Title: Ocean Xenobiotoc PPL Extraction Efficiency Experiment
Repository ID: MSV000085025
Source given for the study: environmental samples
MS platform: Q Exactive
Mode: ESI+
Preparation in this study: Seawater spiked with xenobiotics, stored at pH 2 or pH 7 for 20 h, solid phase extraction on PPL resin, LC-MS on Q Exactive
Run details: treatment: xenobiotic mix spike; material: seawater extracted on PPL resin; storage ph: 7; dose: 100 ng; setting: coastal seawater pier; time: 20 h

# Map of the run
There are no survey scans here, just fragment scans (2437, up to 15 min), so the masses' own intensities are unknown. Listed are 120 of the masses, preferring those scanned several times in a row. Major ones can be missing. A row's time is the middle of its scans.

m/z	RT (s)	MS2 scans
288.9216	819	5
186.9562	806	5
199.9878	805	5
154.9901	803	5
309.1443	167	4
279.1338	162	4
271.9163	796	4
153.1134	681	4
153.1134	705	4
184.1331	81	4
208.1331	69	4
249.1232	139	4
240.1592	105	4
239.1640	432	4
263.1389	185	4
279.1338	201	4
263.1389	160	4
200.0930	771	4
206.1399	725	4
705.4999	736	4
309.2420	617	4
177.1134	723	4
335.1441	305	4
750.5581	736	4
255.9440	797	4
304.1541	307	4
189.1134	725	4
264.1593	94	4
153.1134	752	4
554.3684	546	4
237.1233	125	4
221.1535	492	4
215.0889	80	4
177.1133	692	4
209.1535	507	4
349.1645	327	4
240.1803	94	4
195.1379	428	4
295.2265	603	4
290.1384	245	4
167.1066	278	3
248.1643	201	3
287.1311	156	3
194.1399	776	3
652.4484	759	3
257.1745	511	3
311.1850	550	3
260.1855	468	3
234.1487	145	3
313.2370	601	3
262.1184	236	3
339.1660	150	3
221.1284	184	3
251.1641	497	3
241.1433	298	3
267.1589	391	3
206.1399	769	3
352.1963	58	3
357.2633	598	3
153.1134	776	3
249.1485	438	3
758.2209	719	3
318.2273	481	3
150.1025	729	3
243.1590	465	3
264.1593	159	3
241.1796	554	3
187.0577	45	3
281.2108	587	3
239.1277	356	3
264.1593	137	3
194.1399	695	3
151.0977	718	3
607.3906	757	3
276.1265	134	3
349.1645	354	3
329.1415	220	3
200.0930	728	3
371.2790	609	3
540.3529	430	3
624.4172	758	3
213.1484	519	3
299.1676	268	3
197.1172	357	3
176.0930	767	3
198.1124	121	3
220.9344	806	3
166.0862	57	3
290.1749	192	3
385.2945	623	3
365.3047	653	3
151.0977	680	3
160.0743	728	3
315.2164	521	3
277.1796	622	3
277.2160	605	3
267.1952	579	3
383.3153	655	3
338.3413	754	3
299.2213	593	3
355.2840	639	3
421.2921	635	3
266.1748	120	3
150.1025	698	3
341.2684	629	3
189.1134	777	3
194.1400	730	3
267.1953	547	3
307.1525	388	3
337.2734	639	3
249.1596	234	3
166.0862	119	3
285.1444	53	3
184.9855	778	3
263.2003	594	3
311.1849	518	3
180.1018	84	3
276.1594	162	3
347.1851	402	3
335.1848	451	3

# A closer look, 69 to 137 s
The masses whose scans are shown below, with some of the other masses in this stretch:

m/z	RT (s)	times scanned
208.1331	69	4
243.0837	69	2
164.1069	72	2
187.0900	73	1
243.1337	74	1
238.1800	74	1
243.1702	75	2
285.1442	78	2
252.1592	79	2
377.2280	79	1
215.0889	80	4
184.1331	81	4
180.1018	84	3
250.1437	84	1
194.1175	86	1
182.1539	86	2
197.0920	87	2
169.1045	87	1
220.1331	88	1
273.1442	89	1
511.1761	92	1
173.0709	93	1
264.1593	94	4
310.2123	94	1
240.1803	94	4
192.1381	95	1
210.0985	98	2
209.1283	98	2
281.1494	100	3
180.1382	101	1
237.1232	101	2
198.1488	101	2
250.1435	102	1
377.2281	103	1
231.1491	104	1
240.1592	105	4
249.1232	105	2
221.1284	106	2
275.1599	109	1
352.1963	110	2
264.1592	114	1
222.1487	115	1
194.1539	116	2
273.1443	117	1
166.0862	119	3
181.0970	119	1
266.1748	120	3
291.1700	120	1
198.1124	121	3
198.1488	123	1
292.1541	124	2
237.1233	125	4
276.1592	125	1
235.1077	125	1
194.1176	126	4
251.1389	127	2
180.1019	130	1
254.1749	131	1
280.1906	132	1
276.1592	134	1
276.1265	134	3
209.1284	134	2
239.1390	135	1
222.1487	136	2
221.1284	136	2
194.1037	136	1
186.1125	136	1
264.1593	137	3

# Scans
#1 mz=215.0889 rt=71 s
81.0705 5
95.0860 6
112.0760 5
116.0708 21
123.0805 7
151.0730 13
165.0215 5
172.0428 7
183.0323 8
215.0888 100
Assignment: Neutral losses: CH2O2 + H2O to 151.0730. Small ions: 112.0760 C6H10NO+.

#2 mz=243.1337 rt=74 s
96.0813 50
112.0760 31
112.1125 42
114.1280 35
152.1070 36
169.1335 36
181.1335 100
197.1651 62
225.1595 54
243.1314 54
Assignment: The ion is C11H19N2O4+.
Peak formulas, by exact mass: 96.0813 C6H10N+ (C5H9NO4 lost); 112.0760 C6H10NO+ (C5H9NO3 lost); 112.1125 C7H14N+ (C4H5NO4 lost); 114.1280 C7H16N+ (C4H3NO4 lost); 152.1070 C9H14NO+ (C2H5NO3 lost); 169.1335 C9H17N2O+ (C2H2O3 lost); 181.1335 C10H17N2O+ (CH2O3 lost)

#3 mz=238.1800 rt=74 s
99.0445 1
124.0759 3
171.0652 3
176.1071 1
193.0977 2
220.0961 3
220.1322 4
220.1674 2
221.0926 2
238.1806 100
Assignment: Best ion formula, uncertain: C14H24NO2+.

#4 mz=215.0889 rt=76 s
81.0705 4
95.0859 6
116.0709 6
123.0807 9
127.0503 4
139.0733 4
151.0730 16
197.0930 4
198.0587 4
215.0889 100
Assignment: Neutral losses: CH2O2 + H2O to 151.0730.

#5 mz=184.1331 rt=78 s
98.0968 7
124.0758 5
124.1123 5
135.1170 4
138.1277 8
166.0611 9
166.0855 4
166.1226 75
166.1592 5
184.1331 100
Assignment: C10H18NO2+; most likely C10H17NO2 as [M+H]+. No structure assigned.
Peak formulas, by exact mass: 98.0968 C6H12N+ (C4H6O2 lost); 124.0758 C7H10NO+ (C3H8O lost); 124.1123 C8H14N+ (C2H4O2 lost); 138.1277 C9H16N+ (CH2O2 lost); 166.1226 C10H16NO+ (H2O lost); 184.1331 precursor

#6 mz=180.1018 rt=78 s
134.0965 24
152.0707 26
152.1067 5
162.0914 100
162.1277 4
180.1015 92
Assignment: The ion is C10H14NO2+.
Peak formulas, by exact mass: 134.0965 C9H12N+ (CH2O2 lost); 152.0707 C8H10NO2+ (C2H4 lost); 152.1067 C9H14NO+ (CO lost); 162.0914 C10H12NO+ (H2O lost); 180.1015 precursor

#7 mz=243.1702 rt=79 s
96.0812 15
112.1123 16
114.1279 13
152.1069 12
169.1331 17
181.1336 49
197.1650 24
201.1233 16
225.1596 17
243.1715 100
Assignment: The ion is C12H23N2O3+.
Peak formulas, by exact mass: 96.0812 C6H10N+ (C6H13NO3 lost); 112.1123 C7H14N+ (C5H9NO3 lost); 114.1279 C7H16N+ (C5H7NO3 lost); 152.1069 C9H14NO+ (C3H9NO2 lost); 169.1331 C9H17N2O+ (C3H6O2 lost); 181.1336 C10H17N2O+ (C2H6O2 lost); 197.1650 C11H21N2O+ (CH2O2 lost); 201.1233 C9H17N2O3+ (C3H6 lost); 225.1596 C12H21N2O2+ (H2O lost); 243.1715 precursor

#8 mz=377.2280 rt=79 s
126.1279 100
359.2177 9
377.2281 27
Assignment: C17H33N2O7+; most likely C17H32N2O7 as [M+H]+. No structure assigned.
Possible structures for C17H32N2O7 [M+H]+ (probability): CCCC1CC(C(=O)NC(C(C)O)C2OC(O)C(O)C(O)C2O)N(C)C1 0.32; other 0.68
Peak formulas, by exact mass: 126.1279 C8H16N+; 359.2177 C17H31N2O6+ (H2O lost); 377.2281 precursor

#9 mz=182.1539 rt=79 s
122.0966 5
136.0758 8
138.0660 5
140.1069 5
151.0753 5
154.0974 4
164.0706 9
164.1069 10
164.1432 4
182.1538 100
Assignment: Best ion formula, uncertain: C11H20NO+.

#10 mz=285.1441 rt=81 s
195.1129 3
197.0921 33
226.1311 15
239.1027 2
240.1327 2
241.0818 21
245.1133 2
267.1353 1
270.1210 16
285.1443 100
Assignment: [M+H]+, C13H20N2O5, CC=CNC1=C(OC)C(=NCC(=O)O)CC(O)(CO)C1, Palythene [level 2] The isomer CCC=NC1=C(OC)C(=NCC(=O)O)CC(O)(CO)C1 fits about as well.
Peak formulas, by exact mass: 195.1129 C10H15N2O2+ (C3H6O3 lost); 197.0921 C9H13N2O3+ (C4H8O2 lost); 226.1311 C11H18N2O3+•; 239.1027 C11H15N2O4+ (C2H6O lost); 241.0818 C10H13N2O5+ (C3H8 lost); 267.1353 C13H19N2O4+ (H2O lost); 270.1210 C12H18N2O5+•; 285.1443 precursor

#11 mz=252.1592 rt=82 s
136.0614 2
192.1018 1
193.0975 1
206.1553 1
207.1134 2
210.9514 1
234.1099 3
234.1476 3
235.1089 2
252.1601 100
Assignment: The ion is C14H22NO3+.
Peak formulas, by exact mass: 192.1018 C11H14NO2+ (C3H8O lost); 206.1553 C13H20NO+ (CH2O2 lost); 252.1601 precursor

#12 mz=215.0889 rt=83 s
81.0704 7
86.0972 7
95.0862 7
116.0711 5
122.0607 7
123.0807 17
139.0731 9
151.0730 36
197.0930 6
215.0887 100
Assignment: Neutral losses: CH2O2 + H2O to 151.0730.

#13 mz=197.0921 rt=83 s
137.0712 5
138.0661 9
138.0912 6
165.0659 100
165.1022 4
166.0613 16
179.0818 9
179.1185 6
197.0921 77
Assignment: The ion is C9H13N2O3+. A better scan would help confirm this.
Peak formulas, by exact mass: 137.0712 C7H9N2O+ (C2H4O2 lost); 138.0912 C8H12NO+ (CHNO2 lost); 165.0659 C8H9N2O2+ (CH4O lost); 179.0818 C9H11N2O2+ (H2O lost); 197.0921 precursor

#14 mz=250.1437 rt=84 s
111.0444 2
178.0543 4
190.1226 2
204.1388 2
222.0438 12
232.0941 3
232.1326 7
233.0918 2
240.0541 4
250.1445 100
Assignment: Best ion formula, uncertain: C14H20NO3+.

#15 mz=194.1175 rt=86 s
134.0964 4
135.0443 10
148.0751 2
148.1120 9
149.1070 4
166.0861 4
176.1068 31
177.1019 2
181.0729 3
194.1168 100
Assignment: C11H16NO2+; most likely C11H15NO2 as [M+H]+. No structure assigned.
Peak formulas, by exact mass: 134.0964 C9H12N+ (C2H4O2 lost); 135.0443 C8H7O2+ (C3H9N lost); 148.0751 C9H10NO+ (C2H6O lost); 148.1120 C10H14N+ (CH2O2 lost); 166.0861 C9H12NO2+ (C2H4 lost); 176.1068 C11H14NO+ (H2O lost); 194.1168 precursor

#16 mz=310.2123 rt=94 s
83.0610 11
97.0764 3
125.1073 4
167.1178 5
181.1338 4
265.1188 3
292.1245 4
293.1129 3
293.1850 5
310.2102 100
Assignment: Small ions: 167.1178 C9H15N2O+, 125.1073 C7H13N2+, 97.0764 C5H9N2+, 83.0610 C4H7N2+.

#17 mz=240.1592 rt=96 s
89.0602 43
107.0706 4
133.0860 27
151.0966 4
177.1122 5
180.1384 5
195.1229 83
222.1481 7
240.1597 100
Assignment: Best ion formula, uncertain: C13H22NO3+. This ion alone may not settle the call.

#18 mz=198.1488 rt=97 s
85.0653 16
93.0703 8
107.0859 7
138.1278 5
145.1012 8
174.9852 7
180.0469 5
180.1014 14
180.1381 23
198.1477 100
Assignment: Neutral losses: H2O to 180.1381, C2H4O2 to 138.1278, C3H9NO2 to 107.0859. Small ions: 138.1278 C9H16N+, 107.0859 C8H11+, 93.0703 C7H9+, 85.0653 C5H9O+.

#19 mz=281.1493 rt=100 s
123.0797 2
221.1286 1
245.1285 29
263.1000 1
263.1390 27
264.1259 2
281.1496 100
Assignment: The ion is C14H21N2O4+.
Possible structures for C14H20N2O4 [M+H]+ (probability): NCCCC(NC(Cc1ccccc1)C(=O)O)C(=O)O 0.16; 2,5-bis(propylamino)terephthalic acid, CCCNc1cc(C(=O)O)c(NCCC)cc1C(=O)O 0.09; other 0.75
Peak formulas, by exact mass: 123.0797 C8H11O+ (C6H10N2O3 lost); 221.1286 C12H17N2O2+ (C2H4O2 lost); 245.1285 C14H17N2O2+ (2 H2O lost); 263.1390 C14H19N2O3+ (H2O lost); 281.1496 precursor

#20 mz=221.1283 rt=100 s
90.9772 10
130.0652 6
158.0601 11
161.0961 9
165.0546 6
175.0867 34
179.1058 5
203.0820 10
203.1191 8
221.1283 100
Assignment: The ion is C12H17N2O2+.
Peak formulas, by exact mass: 130.0652 C9H8N+ (C3H9NO2 lost); 158.0601 C10H8NO+; 161.0961 C11H13O+ (CH4N2O lost); 175.0867 C10H11N2O+ (C2H6O lost); 203.1191 C12H15N2O+ (H2O lost); 221.1283 precursor

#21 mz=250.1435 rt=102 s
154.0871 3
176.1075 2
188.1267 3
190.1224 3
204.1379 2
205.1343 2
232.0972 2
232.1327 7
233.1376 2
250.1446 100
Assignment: The ion is C14H20NO3+.
Peak formulas, by exact mass: 154.0871 C8H12NO2+ (C6H8O lost); 176.1075 C11H14NO+ (C3H6O2 lost); 190.1224 C12H16NO+ (C2H4O2 lost); 204.1379 C13H18NO+ (CH2O2 lost); 232.1327 C14H18NO2+ (H2O lost); 250.1446 precursor

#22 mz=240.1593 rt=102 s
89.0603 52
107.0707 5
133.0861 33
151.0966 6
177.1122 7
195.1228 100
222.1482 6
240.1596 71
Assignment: The ion is C13H22NO3+. A better scan would help confirm this.

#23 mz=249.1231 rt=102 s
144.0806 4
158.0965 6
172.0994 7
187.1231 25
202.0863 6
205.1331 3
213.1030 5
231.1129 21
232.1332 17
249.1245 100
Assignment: C13H17N2O3+; most likely C13H16N2O3 as [M+H]+. No structure assigned.
Peak formulas, by exact mass: 144.0806 C10H10N+ (C3H7NO3 lost); 158.0965 C11H12N+ (C2H5NO3 lost); 172.0994 C11H12N2+•; 187.1231 C12H15N2+ (CH2O3 lost); 202.0863 C12H12NO2+ (CH5NO lost); 205.1331 C12H17N2O+ (CO2 lost); 213.1030 C13H13N2O+ (2 H2O lost); 231.1129 C13H15N2O2+ (H2O lost); 249.1245 precursor

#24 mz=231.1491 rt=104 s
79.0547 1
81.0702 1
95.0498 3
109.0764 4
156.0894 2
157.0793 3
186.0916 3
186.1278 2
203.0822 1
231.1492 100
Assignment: Best ion formula, uncertain: C14H19N2O+.
Peak formulas, by exact mass: 79.0547 C6H7+ (C8H12N2O lost); 81.0702 C6H9+ (C8H10N2O lost); 95.0498 C6H7O+ (C8H12N2 lost); 109.0764 C6H9N2+ (C8H10O lost); 186.0916 C12H12NO+ (C2H7N lost); 186.1278 C13H16N+ (CH3NO lost); 231.1492 precursor

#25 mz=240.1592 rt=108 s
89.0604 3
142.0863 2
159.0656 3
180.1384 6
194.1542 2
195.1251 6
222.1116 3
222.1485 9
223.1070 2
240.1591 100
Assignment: C13H22NO3+; most likely C13H21NO3 as [M+H]+. No structure assigned.
Peak formulas, by exact mass: 142.0863 C7H12NO2+ (C6H10O lost); 180.1384 C11H18NO+ (C2H4O2 lost); 194.1542 C12H20NO+ (CH2O2 lost); 195.1251 C11H17NO2+•; 222.1485 C13H20NO2+ (H2O lost); 240.1591 precursor

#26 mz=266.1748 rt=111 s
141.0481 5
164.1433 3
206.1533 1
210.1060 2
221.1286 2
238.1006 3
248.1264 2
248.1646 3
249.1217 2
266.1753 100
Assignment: The ion is C15H24NO3+.

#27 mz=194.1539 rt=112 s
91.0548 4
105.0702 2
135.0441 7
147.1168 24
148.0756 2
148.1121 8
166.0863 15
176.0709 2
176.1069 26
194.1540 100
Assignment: C12H20NO+; most likely C12H19NO as [M+H]+. No structure assigned.

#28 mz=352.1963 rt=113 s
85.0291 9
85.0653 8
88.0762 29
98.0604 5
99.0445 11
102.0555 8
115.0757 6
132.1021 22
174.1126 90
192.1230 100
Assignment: The ion is C15H30NO8+.
Peak formulas, by exact mass: 85.0291 C4H5O2+; 85.0653 C5H9O+; 88.0762 C4H10NO+; 98.0604 C5H8NO+; 99.0445 C5H7O2+; 102.0555 C4H8NO2+; 115.0757 C6H11O2+; 132.1021 C6H14NO2+; 174.1126 C8H16NO3+ (C7H14O5 lost); 192.1230 C8H18NO4+ (C7H12O4 lost)

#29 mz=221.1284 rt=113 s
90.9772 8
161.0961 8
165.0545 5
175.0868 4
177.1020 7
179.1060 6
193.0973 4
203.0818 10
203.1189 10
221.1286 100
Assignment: The ion is C12H17N2O2+.
Peak formulas, by exact mass: 161.0961 C11H13O+ (CH4N2O lost); 175.0868 C10H11N2O+ (C2H6O lost); 177.1020 C10H13N2O+ (C2H4O lost); 179.1060 C11H15O2+ (CH2N2 lost); 193.0973 C10H13N2O2+ (C2H4 lost); 203.1189 C12H15N2O+ (H2O lost); 221.1286 precursor

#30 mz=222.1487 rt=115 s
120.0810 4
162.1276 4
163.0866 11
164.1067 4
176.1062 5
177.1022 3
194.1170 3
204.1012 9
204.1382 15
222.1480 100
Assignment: Best ion formula, uncertain: C13H20NO2+.

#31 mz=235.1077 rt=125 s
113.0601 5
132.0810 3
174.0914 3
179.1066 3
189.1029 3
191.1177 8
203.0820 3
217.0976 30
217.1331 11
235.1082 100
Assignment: C12H15N2O3+; most likely C12H14N2O3 as [M+H]+. No structure assigned.
Peak formulas, by exact mass: 113.0601 C6H9O2+ (C6H6N2O lost); 132.0810 C9H10N+ (C3H5NO3 lost); 174.0914 C11H12NO+ (CH3NO2 lost); 179.1066 C11H15O2+ (CN2O lost); 189.1029 C11H13N2O+ (CH2O2 lost); 191.1177 C11H15N2O+ (CO2 lost); 203.0820 C11H11N2O2+ (CH4O lost); 217.0976 C12H13N2O2+ (H2O lost); 235.1082 precursor

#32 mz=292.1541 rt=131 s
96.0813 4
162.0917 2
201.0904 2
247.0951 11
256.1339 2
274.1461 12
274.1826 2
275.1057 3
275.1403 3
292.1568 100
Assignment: Neutral losses: 2 H2O to 256.1339, C3H9NO2 to 201.0904. Small ions: 96.0813 C6H10N+.

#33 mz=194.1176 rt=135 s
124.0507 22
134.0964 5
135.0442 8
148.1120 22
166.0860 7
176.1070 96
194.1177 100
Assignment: C11H16NO2+; most likely C11H15NO2 as [M+H]+. No structure assigned.
Peak formulas, by exact mass: 134.0964 C9H12N+ (C2H4O2 lost); 135.0442 C8H7O2+ (C3H9N lost); 148.1120 C10H14N+ (CH2O2 lost); 166.0860 C9H12NO2+ (C2H4 lost); 176.1070 C11H14NO+ (H2O lost); 194.1177 precursor

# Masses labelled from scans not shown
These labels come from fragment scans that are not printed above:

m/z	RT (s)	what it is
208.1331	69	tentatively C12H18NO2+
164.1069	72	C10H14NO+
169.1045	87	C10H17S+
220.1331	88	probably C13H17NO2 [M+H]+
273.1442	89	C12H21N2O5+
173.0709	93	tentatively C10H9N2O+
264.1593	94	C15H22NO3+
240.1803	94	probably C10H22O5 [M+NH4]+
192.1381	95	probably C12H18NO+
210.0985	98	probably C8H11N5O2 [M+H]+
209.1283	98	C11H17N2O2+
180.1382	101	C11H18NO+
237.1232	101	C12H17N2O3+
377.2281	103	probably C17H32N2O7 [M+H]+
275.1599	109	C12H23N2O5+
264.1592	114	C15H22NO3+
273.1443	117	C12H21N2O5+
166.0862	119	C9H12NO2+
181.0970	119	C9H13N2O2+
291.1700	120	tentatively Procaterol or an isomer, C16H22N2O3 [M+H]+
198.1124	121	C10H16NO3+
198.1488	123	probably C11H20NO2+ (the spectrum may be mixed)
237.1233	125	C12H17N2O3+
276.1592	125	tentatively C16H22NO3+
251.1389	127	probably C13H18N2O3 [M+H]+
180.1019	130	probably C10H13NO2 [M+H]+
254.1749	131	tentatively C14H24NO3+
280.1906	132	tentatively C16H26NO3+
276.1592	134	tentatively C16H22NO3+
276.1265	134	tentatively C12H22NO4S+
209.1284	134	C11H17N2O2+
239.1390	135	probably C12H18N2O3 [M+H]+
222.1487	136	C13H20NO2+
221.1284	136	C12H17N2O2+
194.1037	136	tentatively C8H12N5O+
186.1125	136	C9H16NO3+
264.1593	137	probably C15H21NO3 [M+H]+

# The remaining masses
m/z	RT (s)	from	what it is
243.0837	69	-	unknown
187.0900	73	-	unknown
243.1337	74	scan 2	C11H19N2O4+
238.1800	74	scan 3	tentatively C14H24NO2+
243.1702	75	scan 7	C12H23N2O3+
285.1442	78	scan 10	putatively Palythene or an isomer, C13H20N2O5 [M+H]+
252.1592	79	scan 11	C14H22NO3+
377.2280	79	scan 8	probably C17H32N2O7 [M+H]+
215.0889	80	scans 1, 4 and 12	unknown
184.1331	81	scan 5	probably C10H17NO2 [M+H]+
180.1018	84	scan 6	C10H14NO2+
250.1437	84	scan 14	tentatively C14H20NO3+
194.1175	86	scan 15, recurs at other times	probably C11H15NO2 [M+H]+ (perhaps background, or a peak's tail)
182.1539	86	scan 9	tentatively C11H20NO+
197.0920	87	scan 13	probably C9H13N2O3+
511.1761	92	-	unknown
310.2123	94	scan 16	unknown
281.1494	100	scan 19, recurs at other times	C14H21N2O4+ (perhaps background, or a peak's tail)
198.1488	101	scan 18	unknown
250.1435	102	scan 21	C14H20NO3+
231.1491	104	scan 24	tentatively C14H19N2O+
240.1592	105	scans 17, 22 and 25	probably C13H21NO3 [M+H]+
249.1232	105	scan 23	probably C13H16N2O3 [M+H]+
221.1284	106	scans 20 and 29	C12H17N2O2+
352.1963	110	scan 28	C15H30NO8+
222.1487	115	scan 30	tentatively C13H20NO2+
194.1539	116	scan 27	probably C12H19NO [M+H]+
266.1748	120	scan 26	probably C15H24NO3+
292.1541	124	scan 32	unknown
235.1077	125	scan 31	probably C12H14N2O3 [M+H]+
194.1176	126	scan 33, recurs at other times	probably C11H15NO2 [M+H]+ (perhaps background, or a peak's tail)